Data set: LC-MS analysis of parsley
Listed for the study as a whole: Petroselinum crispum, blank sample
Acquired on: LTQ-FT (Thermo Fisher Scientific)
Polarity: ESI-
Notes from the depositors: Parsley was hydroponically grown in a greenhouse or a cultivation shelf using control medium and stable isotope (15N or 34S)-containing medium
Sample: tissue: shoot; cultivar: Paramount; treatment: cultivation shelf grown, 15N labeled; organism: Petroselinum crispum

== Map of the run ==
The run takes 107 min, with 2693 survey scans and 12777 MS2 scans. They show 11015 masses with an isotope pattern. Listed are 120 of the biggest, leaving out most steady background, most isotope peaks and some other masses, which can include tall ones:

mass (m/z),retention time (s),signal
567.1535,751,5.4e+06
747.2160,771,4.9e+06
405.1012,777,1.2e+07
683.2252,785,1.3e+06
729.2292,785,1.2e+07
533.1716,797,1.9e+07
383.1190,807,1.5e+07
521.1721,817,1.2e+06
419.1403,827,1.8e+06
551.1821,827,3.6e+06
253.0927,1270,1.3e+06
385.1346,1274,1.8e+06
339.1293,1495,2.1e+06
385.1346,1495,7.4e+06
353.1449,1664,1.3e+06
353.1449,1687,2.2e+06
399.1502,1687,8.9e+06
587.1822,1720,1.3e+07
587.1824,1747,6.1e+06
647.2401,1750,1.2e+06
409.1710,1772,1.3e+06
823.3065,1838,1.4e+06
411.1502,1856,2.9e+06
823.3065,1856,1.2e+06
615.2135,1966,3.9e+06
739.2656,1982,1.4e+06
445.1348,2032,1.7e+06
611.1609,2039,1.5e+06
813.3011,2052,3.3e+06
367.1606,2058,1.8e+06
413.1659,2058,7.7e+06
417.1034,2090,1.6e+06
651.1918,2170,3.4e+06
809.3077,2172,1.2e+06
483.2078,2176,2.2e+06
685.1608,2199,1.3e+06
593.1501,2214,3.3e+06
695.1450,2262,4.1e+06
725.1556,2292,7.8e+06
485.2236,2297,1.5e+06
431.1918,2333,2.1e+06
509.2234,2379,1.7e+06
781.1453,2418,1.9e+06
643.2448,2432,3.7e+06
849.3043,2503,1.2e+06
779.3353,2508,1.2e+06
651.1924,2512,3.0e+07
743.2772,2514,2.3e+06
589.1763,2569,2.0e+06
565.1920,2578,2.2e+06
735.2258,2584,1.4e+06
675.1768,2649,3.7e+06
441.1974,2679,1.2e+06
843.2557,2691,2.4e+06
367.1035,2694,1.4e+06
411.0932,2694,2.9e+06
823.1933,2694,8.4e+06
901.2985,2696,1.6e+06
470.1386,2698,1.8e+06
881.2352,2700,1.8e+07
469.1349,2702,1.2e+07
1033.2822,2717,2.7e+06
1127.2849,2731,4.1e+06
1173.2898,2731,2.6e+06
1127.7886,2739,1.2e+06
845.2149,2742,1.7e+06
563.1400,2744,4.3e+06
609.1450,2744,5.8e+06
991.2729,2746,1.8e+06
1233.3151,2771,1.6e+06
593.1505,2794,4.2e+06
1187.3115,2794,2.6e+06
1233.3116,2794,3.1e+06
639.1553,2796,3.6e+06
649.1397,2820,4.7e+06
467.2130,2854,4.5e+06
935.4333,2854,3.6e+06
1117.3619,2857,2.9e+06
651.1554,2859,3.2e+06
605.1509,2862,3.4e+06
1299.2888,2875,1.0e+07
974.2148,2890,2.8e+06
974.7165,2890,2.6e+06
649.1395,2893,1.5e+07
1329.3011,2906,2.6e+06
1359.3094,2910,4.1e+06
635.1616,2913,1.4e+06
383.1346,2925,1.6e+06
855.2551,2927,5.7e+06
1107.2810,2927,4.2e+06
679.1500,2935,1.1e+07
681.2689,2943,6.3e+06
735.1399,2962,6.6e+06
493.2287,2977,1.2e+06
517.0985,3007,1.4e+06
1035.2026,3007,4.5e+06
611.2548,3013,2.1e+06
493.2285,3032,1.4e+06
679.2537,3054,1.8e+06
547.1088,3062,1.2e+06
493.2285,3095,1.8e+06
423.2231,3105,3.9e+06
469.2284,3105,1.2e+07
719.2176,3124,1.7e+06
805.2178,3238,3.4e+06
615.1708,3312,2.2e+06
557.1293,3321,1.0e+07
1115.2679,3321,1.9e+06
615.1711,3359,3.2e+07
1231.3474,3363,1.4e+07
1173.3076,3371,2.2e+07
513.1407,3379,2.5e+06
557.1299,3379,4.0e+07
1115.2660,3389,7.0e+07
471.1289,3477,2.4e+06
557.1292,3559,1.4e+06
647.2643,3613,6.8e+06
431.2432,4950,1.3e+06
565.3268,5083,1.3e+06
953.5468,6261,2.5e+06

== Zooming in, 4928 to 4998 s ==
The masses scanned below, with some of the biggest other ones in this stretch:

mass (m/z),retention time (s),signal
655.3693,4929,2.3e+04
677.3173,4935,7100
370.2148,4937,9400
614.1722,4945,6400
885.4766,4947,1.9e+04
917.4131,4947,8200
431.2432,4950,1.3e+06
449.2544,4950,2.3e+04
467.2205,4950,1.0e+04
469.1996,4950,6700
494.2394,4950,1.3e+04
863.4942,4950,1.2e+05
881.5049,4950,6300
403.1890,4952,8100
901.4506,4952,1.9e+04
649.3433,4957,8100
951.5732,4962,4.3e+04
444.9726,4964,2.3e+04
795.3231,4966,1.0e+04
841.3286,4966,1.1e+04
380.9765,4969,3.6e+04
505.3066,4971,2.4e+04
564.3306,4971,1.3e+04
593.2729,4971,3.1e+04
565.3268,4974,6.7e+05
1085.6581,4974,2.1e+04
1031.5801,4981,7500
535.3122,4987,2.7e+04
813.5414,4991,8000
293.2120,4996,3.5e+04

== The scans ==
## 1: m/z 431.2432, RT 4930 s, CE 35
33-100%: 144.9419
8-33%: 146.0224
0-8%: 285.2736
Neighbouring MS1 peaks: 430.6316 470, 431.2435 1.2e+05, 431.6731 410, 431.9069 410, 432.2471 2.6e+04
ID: Composition C25H35O6-; not identified further. A better scan would help confirm this. Some main peaks are unassigned, so the spectrum may be mixed.

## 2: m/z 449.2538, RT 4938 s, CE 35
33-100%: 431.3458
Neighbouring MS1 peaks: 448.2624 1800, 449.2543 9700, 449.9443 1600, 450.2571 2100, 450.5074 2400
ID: Best ion formula, uncertain: C25H37O7-. This ion alone may not settle the call. Some main peaks are unassigned, so the spectrum may be mixed.

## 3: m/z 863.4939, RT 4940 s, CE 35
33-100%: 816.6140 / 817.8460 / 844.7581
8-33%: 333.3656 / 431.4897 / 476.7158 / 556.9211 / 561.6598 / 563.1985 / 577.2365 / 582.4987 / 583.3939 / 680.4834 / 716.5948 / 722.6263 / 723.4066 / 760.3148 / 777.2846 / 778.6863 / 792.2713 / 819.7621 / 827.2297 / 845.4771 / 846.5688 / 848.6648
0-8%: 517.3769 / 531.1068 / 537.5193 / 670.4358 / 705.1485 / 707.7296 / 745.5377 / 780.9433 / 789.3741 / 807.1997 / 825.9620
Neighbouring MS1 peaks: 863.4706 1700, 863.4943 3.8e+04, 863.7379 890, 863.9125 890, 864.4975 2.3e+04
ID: Best ion formula, uncertain: C50H71O12-. This ion alone may not settle the call. Some main peaks are unassigned, so the spectrum may be mixed.

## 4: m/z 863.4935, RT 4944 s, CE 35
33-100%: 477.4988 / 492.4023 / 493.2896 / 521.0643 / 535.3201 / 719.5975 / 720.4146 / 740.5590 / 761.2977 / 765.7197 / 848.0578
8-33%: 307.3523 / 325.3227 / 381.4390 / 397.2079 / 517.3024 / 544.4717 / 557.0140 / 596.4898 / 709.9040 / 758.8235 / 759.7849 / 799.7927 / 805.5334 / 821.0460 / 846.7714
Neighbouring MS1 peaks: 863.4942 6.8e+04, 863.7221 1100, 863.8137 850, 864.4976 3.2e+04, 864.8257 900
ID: Best ion formula, uncertain: C50H71O12-. This ion alone may not settle the call. Some main peaks are unassigned, so the spectrum may be mixed.

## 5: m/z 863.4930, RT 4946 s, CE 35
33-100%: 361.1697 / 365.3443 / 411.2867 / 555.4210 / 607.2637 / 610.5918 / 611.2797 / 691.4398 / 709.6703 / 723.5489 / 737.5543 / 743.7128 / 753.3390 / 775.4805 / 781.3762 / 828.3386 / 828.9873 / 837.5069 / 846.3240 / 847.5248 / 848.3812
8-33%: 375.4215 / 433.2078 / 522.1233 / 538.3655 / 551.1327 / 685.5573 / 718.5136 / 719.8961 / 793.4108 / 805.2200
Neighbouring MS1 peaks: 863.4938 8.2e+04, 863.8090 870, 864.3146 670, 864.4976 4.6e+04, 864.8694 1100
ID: Best ion formula, uncertain: C50H71O12-. This ion alone may not settle the call. Some main peaks are unassigned, so the spectrum may be mixed.

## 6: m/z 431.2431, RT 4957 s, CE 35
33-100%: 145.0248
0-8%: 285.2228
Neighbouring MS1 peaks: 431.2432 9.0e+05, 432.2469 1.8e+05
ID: Best ion formula, uncertain: C25H35O6-. Some main peaks are unassigned, so the spectrum may be mixed.

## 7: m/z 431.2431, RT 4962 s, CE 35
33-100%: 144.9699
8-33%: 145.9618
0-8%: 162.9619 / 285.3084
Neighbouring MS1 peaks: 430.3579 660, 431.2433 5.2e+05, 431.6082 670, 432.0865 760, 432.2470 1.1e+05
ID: Composition C25H35O6-; not identified further. A better scan would help confirm this. Some main peaks are unassigned, so the spectrum may be mixed.

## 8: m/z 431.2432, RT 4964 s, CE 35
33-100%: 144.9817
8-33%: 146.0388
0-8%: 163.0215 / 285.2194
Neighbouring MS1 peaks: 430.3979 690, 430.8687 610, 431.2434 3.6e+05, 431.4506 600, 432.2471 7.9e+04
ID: Composition C25H35O6-; not identified further. A better scan would help confirm this. Some main peaks are unassigned, so the spectrum may be mixed.

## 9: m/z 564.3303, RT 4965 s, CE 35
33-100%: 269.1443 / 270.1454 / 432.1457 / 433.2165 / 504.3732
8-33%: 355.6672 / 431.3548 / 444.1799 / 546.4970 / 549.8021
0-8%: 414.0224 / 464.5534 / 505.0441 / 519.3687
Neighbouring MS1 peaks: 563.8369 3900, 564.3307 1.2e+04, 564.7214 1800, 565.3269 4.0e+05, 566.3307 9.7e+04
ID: Composition C27H51NO9P-; not identified further. A better scan would help confirm this.

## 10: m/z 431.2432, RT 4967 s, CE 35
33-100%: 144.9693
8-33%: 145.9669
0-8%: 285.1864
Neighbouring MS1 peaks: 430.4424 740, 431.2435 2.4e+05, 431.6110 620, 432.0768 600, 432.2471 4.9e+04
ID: Composition C25H35O6-; not identified further. A better scan would help confirm this. Some main peaks are unassigned, so the spectrum may be mixed.

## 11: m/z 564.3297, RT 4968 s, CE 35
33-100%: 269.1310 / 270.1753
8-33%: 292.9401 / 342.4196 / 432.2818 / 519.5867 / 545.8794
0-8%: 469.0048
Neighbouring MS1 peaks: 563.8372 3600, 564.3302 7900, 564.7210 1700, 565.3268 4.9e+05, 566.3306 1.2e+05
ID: Likely formula C26H50NO7P ([M+HCOO]-, ion C27H51NO9P-). Confidence 0.76. Class: Glycerophospholipids. A better scan would help confirm this. The spectrum may be mixed.
Peak assignments:
- m/z 432.2818 C26H41O3P-•
- m/z 269.1310 C14H22O3P-

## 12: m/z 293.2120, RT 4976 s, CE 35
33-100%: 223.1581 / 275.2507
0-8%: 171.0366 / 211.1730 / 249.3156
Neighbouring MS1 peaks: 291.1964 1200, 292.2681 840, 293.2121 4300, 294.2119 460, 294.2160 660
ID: Best ion formula, uncertain: C18H29O3-. A better scan would help confirm this. Some main peaks are unassigned, so the spectrum may be mixed.

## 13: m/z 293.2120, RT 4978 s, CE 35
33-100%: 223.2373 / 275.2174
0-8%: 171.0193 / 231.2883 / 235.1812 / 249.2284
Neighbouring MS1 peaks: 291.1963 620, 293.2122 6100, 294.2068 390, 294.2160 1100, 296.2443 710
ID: Best ion formula, uncertain: C18H29O3-. A better scan would help confirm this. Some main peaks are unassigned, so the spectrum may be mixed.

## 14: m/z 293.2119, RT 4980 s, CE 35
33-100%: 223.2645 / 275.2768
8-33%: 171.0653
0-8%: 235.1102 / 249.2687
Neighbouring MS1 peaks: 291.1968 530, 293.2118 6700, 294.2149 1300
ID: Best ion formula, uncertain: C18H29O3-. Some main peaks are unassigned, so the spectrum may be mixed.

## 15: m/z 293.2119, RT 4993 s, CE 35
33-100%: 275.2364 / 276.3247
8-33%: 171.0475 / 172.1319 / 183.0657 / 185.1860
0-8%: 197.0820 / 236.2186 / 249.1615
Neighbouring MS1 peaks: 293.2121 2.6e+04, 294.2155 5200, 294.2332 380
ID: Best ion formula, uncertain: C18H29O3-. A better scan would help confirm this. Some main peaks are unassigned, so the spectrum may be mixed.

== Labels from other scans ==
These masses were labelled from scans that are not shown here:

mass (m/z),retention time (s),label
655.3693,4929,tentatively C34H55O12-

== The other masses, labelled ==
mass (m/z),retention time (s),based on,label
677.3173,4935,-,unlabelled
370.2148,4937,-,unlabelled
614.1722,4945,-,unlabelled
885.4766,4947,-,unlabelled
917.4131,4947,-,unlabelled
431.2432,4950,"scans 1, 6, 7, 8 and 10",probably C25H35O6- (the spectrum may be mixed)
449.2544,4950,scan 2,tentatively C25H37O7- (the spectrum may be mixed)
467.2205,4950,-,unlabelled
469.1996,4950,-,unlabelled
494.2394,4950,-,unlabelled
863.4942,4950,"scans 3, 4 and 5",tentatively C50H71O12- (the spectrum may be mixed)
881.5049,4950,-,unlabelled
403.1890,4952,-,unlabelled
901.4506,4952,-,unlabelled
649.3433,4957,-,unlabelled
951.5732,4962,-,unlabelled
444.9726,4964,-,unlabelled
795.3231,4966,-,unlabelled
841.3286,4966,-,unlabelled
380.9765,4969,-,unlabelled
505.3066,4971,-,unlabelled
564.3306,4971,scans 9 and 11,probably C26H50NO7P [M+HCOO]- (the spectrum may be mixed)
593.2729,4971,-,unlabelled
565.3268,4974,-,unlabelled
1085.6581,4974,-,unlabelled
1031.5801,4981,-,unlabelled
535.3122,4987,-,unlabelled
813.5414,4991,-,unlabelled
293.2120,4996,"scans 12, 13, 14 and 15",tentatively C18H29O3- (the spectrum may be mixed)